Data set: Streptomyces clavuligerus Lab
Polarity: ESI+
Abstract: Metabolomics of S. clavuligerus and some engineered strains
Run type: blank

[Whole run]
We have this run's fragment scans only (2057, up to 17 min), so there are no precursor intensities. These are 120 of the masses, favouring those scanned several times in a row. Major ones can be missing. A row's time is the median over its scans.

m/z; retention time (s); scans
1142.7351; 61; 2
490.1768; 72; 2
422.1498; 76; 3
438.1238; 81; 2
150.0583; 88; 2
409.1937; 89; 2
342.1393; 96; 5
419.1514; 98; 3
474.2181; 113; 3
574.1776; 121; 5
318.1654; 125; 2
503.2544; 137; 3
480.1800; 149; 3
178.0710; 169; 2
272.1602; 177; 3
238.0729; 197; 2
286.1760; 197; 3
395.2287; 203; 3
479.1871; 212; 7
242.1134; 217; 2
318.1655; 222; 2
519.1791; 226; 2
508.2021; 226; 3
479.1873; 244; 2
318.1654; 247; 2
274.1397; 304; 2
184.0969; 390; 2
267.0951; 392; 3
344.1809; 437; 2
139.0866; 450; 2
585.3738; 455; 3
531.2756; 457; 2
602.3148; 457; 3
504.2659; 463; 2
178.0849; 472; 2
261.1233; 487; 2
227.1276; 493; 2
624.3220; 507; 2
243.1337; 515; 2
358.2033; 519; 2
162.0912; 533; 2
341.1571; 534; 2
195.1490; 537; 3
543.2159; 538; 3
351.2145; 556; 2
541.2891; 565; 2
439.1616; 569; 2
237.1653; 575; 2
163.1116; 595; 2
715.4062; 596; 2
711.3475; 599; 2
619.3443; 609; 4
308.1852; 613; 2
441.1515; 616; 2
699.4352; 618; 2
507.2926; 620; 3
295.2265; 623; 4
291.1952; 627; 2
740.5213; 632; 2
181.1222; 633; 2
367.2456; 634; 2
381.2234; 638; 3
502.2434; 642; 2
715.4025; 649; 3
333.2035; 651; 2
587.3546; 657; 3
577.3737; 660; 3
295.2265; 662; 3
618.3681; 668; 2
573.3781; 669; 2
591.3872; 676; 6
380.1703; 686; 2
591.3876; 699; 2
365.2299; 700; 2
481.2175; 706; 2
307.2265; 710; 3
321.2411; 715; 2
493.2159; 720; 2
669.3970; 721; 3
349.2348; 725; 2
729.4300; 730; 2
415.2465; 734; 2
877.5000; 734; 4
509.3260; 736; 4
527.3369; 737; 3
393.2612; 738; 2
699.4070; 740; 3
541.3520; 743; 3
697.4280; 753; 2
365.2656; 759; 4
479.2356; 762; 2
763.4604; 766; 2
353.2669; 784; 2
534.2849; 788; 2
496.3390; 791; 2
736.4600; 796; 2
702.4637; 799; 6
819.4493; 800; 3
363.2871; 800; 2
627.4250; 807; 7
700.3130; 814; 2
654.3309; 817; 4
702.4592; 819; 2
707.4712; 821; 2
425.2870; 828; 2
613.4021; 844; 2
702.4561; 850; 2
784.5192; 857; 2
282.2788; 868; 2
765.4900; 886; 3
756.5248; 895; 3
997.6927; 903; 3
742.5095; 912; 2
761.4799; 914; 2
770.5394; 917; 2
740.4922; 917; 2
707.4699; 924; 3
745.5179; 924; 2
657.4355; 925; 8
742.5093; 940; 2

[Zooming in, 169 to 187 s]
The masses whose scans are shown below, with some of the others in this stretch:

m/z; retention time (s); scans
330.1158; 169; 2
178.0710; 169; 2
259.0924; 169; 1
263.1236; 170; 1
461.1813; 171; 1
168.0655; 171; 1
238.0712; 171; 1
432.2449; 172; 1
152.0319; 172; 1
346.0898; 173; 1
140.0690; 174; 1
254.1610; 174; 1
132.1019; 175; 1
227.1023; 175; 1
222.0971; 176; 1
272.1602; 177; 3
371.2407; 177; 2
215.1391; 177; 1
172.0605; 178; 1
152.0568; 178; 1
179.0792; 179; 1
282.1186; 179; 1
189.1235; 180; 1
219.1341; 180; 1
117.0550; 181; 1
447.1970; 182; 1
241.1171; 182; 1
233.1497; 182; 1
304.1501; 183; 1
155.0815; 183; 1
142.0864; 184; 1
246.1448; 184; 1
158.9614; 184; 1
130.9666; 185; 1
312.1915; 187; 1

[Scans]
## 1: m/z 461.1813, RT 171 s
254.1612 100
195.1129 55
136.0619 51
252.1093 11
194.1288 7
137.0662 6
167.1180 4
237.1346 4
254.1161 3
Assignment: By mass alone: 136.0619 C5H6N5+. Candidate ion formulas, none certain: C17H29N6O7S+, score 0.25. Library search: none.

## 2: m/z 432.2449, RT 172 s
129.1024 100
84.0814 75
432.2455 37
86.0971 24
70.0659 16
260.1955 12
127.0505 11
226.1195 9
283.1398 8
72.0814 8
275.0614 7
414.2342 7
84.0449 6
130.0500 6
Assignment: Likely formula C18H33N5O7 ([M+H]+, ion C18H34N5O7+). (p = 0.96). Class: Polypeptides.
Assigned peaks:
  m/z 70.0659 C4H8N+
  m/z 72.0814 C4H10N+
  m/z 84.0449 C4H6NO+
  m/z 84.0814 C5H10N+
  m/z 86.0971 C5H12N+
  m/z 127.0505 C5H7N2O2+
  m/z 129.1024 C6H13N2O+
  m/z 130.0500 C5H8NO3+
  m/z 226.1195 C10H16N3O3+
  m/z 283.1398 C12H19N4O4+
  m/z 414.2342 C18H32N5O6+ (H2O lost)
  m/z 432.2455 precursor

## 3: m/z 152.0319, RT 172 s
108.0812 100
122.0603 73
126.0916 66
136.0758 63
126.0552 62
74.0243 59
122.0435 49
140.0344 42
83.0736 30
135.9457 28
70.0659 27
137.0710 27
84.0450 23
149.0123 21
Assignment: By mass alone: 84.0450 C4H6NO+, 74.0243 C2H4NO2+. No confident formula. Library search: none.

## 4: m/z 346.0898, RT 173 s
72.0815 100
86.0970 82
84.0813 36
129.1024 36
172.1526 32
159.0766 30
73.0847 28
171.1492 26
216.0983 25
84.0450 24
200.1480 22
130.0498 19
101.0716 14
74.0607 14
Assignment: By mass alone: 159.0766 C6H11N2O3+, 130.0498 C5H8NO3+, 129.1024 C6H13N2O+, 101.0716 C4H9N2O+, 86.0970 C5H12N+, 84.0813 C5H10N+, 84.0450 C4H6NO+, 74.0607 C3H8NO+, 72.0815 C4H10N+. No confident formula. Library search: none.

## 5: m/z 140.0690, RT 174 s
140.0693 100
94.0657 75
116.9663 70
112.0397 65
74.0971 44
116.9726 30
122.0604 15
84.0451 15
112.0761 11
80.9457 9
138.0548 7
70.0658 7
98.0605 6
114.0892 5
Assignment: By mass alone: 122.0604 C7H8NO+, 112.0397 C5H6NO2+, 98.0605 C5H8NO+, 84.0451 C4H6NO+, 70.0658 C4H8N+. No confident formula. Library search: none.

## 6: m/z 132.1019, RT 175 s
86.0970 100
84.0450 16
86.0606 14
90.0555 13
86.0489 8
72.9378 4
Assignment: Tentatively Leucine, CC(C)CC(N)C(=O)O or a related isomer (C6H13NO2, [M+H]+). (p = 0.53). Class: Carboxylic acids and derivatives.
Assigned peaks:
  m/z 84.0450 C4H6NO+
  m/z 86.0606 C4H8NO+ (C2H6O lost)
  m/z 86.0970 C5H12N+ (CH2O2 lost)
  m/z 90.0555 C3H8NO2+ (C3H6 lost)

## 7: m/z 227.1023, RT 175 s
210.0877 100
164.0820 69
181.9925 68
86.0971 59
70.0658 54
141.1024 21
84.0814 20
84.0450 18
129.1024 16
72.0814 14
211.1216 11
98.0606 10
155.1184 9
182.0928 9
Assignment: Composition C10H15N2O4+; not identified further. This scan alone may not settle the call.

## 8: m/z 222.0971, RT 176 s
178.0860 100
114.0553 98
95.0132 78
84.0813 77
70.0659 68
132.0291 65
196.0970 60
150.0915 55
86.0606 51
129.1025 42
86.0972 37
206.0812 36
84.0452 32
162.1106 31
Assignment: Likely formula C8H15NO6 ([M+H]+, ion C8H16NO6+). (p = 0.80).
Assigned peaks:
  m/z 70.0659 C4H8N+
  m/z 84.0452 C4H6NO+
  m/z 84.0813 C5H10N+
  m/z 86.0606 C4H8NO+
  m/z 86.0972 C5H12N+
  m/z 95.0132 C5H3O2+
  m/z 114.0553 C5H8NO2+
  m/z 132.0291 C4H6NO4+ (C4H10O2 lost)

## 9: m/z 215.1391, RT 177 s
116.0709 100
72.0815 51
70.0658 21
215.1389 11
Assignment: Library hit: Valylproline; C10H18N2O3; [M+H]+; CC(C)C(N)C(=O)N1CCCC1C(=O)O.
Assigned peaks:
  m/z 70.0658 C4H8N+ pyrrolinium (proline/pyrrolidine immonium)
  m/z 72.0815 C4H10N+ valine immonium
  m/z 116.0709 C5H10NO2+ (C5H9NO lost)
  m/z 215.1389 precursor

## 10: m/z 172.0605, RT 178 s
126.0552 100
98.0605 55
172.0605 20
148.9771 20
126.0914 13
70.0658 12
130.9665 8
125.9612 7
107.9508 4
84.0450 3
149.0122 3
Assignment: Composition C7H10NO4+; not identified further. (p = 1.00).
Assigned peaks:
  m/z 70.0658 C4H8N+
  m/z 98.0605 C5H8NO+ (C2H2O3 lost)
  m/z 126.0552 C6H8NO2+ (CH2O2 lost)
  m/z 172.0605 precursor

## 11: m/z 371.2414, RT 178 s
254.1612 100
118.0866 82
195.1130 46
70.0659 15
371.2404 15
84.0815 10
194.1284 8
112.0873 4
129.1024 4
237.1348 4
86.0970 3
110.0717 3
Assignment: By mass alone: 118.0866 C5H12NO2+, 84.0815 C5H10N+. No confident formula. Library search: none.

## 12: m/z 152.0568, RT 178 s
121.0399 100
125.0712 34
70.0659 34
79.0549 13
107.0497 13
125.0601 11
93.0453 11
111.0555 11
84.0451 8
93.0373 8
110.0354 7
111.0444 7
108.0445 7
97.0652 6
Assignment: Tentative composition C5H6N5O+. Some main peaks are unassigned, so the spectrum may be mixed.

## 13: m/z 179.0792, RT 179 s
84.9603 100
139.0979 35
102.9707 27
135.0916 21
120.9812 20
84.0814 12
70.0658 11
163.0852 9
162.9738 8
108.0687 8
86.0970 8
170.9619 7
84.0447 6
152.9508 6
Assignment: By mass alone: 86.0970 C5H12N+, 84.0814 C5H10N+, 84.0447 C4H6NO+, 70.0658 C4H8N+. No confident formula. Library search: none.

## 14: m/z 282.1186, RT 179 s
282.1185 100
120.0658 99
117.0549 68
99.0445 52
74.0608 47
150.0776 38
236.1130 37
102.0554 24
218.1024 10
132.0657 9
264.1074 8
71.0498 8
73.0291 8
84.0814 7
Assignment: Likely formula C10H19NO8 ([M+H]+, ion C10H20NO8+). (p = 0.98). Class: Carboxylic acids and derivatives.
Assigned peaks:
  m/z 71.0498 C4H7O+
  m/z 73.0291 C3H5O2+
  m/z 74.0608 C3H8NO+
  m/z 84.0814 C5H10N+
  m/z 99.0445 C5H7O2+
  m/z 102.0554 C4H8NO2+
  m/z 117.0549 C5H9O3+
  m/z 120.0658 C4H10NO3+
  m/z 132.0657 C5H10NO3+
  m/z 218.1024 C9H16NO5+ (CH2O2 + H2O lost)
  m/z 236.1130 C9H18NO6+ (CH2O2 lost)
  m/z 264.1074 C10H18NO7+ (H2O lost)
  m/z 282.1185 precursor
Structure candidates for C10H19NO8 [M+H]+, most likely first:
  CC(O)C(NC(=O)C(O)CC(O)C(O)CO)C(=O)O (in silico) 11%
  none of these 89%

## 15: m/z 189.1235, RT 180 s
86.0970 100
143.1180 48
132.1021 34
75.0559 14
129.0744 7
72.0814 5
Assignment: Likely formula C8H16N2O3 ([M+H]+, ion C8H17N2O3+). (p = 0.97). Class: Carboxylic acids and derivatives.
Assigned peaks:
  m/z 72.0814 C4H10N+
  m/z 75.0559 C2H7N2O+
  m/z 86.0970 C5H12N+
  m/z 132.1021 C6H14NO2+ (C2H3NO lost)
  m/z 143.1180 C7H15N2O+ (CH2O2 lost)
Structure candidates for C8H16N2O3 [M+H]+, most likely first:
  Gly-Ile, CCC(C)C(NC(=O)CN)C(=O)O 15%
  Gly-Leu, CC(C)CC(NC(=O)CN)C(=O)O 12%
  none of these 73%

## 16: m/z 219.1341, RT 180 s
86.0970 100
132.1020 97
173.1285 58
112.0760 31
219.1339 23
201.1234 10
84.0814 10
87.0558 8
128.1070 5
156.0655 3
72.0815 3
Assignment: Likely formula C9H18N2O4 ([M+H]+, ion C9H19N2O4+). (p = 0.95).
Assigned peaks:
  m/z 84.0814 C5H10N+
  m/z 86.0970 C5H12N+
  m/z 87.0558 C3H7N2O+
  m/z 112.0760 C6H10NO+
  m/z 128.1070 C7H14NO+ (C2H5NO3 lost)
  m/z 132.1020 C6H14NO2+ (C3H5NO2 lost)
  m/z 173.1285 C8H17N2O2+ (CH2O2 lost)
  m/z 201.1234 C9H17N2O3+ (H2O lost)
  m/z 219.1339 precursor

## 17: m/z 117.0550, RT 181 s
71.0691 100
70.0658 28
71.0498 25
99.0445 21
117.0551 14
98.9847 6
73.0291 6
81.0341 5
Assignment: Losses from the precursor: H2O to 99.0445, CH2O2 to 71.0498. By mass alone: 99.0445 C5H7O2+, 73.0291 C3H5O2+, 71.0498 C4H7O+. No confident formula. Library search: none.

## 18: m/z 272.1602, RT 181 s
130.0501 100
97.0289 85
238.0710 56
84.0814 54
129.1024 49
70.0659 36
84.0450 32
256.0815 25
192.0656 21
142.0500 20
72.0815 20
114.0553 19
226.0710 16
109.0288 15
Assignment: Tentatively Gly-Pro-Val, CC(C)C(NC(=O)C1CCCN1C(=O)CN)C(=O)O or a related isomer (C12H21N3O4, [M+H]+). This scan alone may not settle the call. (p = 0.57).
Assigned peaks:
  m/z 70.0659 C4H8N+
  m/z 72.0815 C4H10N+
  m/z 84.0450 C4H6NO+
  m/z 84.0814 C5H10N+
  m/z 97.0289 C5H5O2+
  m/z 109.0288 C6H5O2+
  m/z 114.0553 C5H8NO2+
  m/z 129.1024 C6H13N2O+
  m/z 130.0501 C5H8NO3+
  m/z 142.0500 C6H8NO3+

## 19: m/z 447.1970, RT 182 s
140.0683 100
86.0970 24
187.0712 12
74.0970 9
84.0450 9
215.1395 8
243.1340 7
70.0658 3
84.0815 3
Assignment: By mass alone: 86.0970 C5H12N+, 84.0450 C4H6NO+, 74.0970 C4H12N+. No confident formula. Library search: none.

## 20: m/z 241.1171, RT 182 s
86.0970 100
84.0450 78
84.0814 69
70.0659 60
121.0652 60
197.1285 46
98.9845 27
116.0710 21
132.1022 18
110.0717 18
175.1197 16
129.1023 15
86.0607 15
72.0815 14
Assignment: Tentative composition C11H17N2O4+. (p = 0.56).
Assigned peaks:
  m/z 70.0659 C4H8N+
  m/z 72.0815 C4H10N+
  m/z 84.0450 C4H6NO+
  m/z 84.0814 C5H10N+
  m/z 86.0607 C4H8NO+
  m/z 86.0970 C5H12N+
  m/z 116.0710 C5H10NO2+
  m/z 121.0652 C8H9O+
  m/z 129.1023 C6H13N2O+
  m/z 132.1022 C6H14NO2+
  m/z 197.1285 C10H17N2O2+ (CO2 lost)

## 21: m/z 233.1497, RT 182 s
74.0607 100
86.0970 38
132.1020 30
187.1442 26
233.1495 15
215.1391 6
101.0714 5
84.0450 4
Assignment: Likely formula C10H20N2O4 ([M+H]+, ion C10H21N2O4+). (p = 0.98). Class: Carboxylic acids and derivatives.
Assigned peaks:
  m/z 74.0607 C3H8NO+
  m/z 86.0970 C5H12N+
  m/z 101.0714 C4H9N2O+
  m/z 132.1020 C6H14NO2+
  m/z 187.1442 C9H19N2O2+ (CH2O2 lost)
  m/z 215.1391 C10H19N2O3+ (H2O lost)
  m/z 233.1495 precursor

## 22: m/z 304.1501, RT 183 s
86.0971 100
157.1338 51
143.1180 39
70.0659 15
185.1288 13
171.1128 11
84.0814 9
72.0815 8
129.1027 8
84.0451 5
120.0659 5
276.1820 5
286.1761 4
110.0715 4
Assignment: Likely formula C12H21N3O6 ([M+H]+, ion C12H22N3O6+). (p = 0.97).
Assigned peaks:
  m/z 70.0659 C4H8N+
  m/z 72.0815 C4H10N+
  m/z 84.0451 C4H6NO+
  m/z 84.0814 C5H10N+
  m/z 86.0971 C5H12N+
  m/z 120.0659 C4H10NO3+
  m/z 129.1027 C6H13N2O+
  m/z 143.1180 C7H15N2O+
  m/z 157.1338 C8H17N2O+
  m/z 171.1128 C8H15N2O2+
  m/z 185.1288 C9H17N2O2+
Structure candidates for C12H21N3O6 [M+H]+, most likely first:
  Gly-Ile-Asp, CCC(C)C(NC(=O)CN)C(=O)NC(CC(=O)O)C(=O)O 10%
  Gly-Leu-Asp, CC(C)CC(NC(=O)CN)C(=O)NC(CC(=O)O)C(=O)O 6%
  none of these 84%

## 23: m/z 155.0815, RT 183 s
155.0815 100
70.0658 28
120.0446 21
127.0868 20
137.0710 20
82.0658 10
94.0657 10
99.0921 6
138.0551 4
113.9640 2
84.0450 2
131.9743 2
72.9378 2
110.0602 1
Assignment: Likely Cyclo-prolylglycine, O=C1NCC(=O)N2CCCC12 or a close isomer (C7H10N2O2, [M+H]+). (p = 0.75).
Assigned peaks:
  m/z 70.0658 C4H8N+ (C3H3NO2 lost)
  m/z 82.0658 C5H8N+ (C2H3NO2 lost)
  m/z 84.0450 C4H6NO+ (C3H5NO lost)
  m/z 94.0657 C6H8N+ (CH3NO2 lost)
  m/z 99.0921 C5H11N2+ (C2O2 lost)
  m/z 110.0602 C6H8NO+ (CH3NO lost)
  m/z 120.0446 C7H6NO+ (H2O + NH3 lost)
  m/z 127.0868 C6H11N2O+ (CO lost)
  m/z 137.0710 C7H9N2O+ (H2O lost)
  m/z 138.0551 C7H8NO2+ (NH3 lost)
  m/z 155.0815 precursor

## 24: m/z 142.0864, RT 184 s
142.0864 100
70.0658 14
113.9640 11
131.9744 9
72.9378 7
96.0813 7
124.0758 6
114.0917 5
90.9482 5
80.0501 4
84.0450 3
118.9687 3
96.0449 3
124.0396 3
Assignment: Tentative composition C7H12NO2+. (p = 0.81).
Assigned peaks:
  m/z 70.0658 C4H8N+ (C3H4O2 lost)
  m/z 80.0501 C5H6N+ (C2H6O2 lost)
  m/z 84.0450 C4H6NO+ (C3H6O lost)
  m/z 96.0449 C5H6NO+ (C2H6O lost)
  m/z 96.0813 C6H10N+ (CH2O2 lost)
  m/z 114.0917 C6H12NO+ (CO lost)
  m/z 124.0758 C7H10NO+ (H2O lost)
  m/z 142.0864 precursor

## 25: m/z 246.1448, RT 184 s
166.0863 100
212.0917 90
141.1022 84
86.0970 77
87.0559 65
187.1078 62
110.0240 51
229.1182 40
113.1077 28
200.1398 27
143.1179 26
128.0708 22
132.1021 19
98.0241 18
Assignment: Likely formula C10H19N3O4 ([M+H]+, ion C10H20N3O4+). (p = 0.98). Class: Carboxylic acids and derivatives.
Assigned peaks:
  m/z 86.0970 C5H12N+
  m/z 87.0559 C3H7N2O+
  m/z 98.0241 C4H4NO2+
  m/z 110.0240 C5H4NO2+
  m/z 113.1077 C6H13N2+
  m/z 128.0708 C6H10NO2+
  m/z 132.1021 C6H14NO2+
  m/z 141.1022 C7H13N2O+
  m/z 143.1179 C7H15N2O+
  m/z 166.0863 C9H12NO2+
  m/z 187.1078 C8H15N2O3+ (C2H5NO lost)
  m/z 200.1398 C9H18N3O2+ (CH2O2 lost)
  m/z 229.1182 C10H17N2O4+ (NH3 lost)
Structure candidates for C10H19N3O4 [M+H]+, most likely first:
  Asparaginyl-Isoleucine, CCC(C)C(NC(=O)C(N)CC(N)=O)C(=O)O 18%
  Asn-Leu, CC(C)CC(NC(=O)C(N)CC(N)=O)C(=O)O 4%
  none of these 78%

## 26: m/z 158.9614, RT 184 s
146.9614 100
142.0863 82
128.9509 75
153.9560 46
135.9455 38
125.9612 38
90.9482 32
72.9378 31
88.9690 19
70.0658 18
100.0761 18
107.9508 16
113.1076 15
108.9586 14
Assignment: Likely salt cluster ion. (p = 0.80)

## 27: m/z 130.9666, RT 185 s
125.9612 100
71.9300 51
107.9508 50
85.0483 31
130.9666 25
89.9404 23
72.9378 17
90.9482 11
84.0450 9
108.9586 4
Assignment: Likely inorganic or metal-containing ion. (p = 0.80)

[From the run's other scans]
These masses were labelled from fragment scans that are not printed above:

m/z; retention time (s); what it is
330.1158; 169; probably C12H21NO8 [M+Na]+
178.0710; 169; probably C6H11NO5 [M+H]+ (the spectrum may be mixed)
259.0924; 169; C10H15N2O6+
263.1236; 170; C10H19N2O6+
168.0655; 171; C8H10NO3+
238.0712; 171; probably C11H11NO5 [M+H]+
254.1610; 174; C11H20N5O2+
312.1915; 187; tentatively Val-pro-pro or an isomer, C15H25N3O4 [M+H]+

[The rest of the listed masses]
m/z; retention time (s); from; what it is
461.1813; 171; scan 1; unassigned
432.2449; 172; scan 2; probably C18H33N5O7 [M+H]+
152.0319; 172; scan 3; unassigned
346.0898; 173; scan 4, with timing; probably [M+K]+ of the molecule that gives 330.1158 (C12H21NO8)
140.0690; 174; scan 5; unassigned
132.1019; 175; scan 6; tentatively Leucine or an isomer, C6H13NO2 [M+H]+
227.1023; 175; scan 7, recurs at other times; probably C10H15N2O4+ (perhaps background, or a peak's tail)
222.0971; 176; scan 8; probably C8H15NO6 [M+H]+
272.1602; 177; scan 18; tentatively Gly-Pro-Val or an isomer, C12H21N3O4 [M+H]+
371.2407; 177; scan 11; unassigned
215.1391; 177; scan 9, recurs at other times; putatively Valylproline, C10H18N2O3 [M+H]+ (perhaps background, or a peak's tail)
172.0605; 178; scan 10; C7H10NO4+
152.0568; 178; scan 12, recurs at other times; tentatively C5H6N5O+ (the spectrum may be mixed) (perhaps background, or a peak's tail)
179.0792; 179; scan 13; unassigned
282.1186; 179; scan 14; probably C10H19NO8 [M+H]+
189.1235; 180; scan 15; probably C8H16N2O3 [M+H]+
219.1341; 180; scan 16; probably C9H18N2O4 [M+H]+
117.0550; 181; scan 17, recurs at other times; unassigned (perhaps background, or a peak's tail)
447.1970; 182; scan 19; unassigned
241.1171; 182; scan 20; tentatively C11H17N2O4+
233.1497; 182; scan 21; probably C10H20N2O4 [M+H]+
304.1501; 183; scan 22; probably C12H21N3O6 [M+H]+
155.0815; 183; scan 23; likely Cyclo-prolylglycine or an isomer, C7H10N2O2 [M+H]+
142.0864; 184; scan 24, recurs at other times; tentatively C7H12NO2+ (perhaps background, or a peak's tail)
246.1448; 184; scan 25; probably C10H19N3O4 [M+H]+
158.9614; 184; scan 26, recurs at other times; probably a salt cluster ion (perhaps background, or a peak's tail)
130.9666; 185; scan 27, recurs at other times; probably an inorganic or metal-containing ion (perhaps background, or a peak's tail)

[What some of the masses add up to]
- At 169 s, 2 masses probably come from one molecule, C12H21NO8: 330.1158 [M+Na]+ and 346.0898 [M+K]+.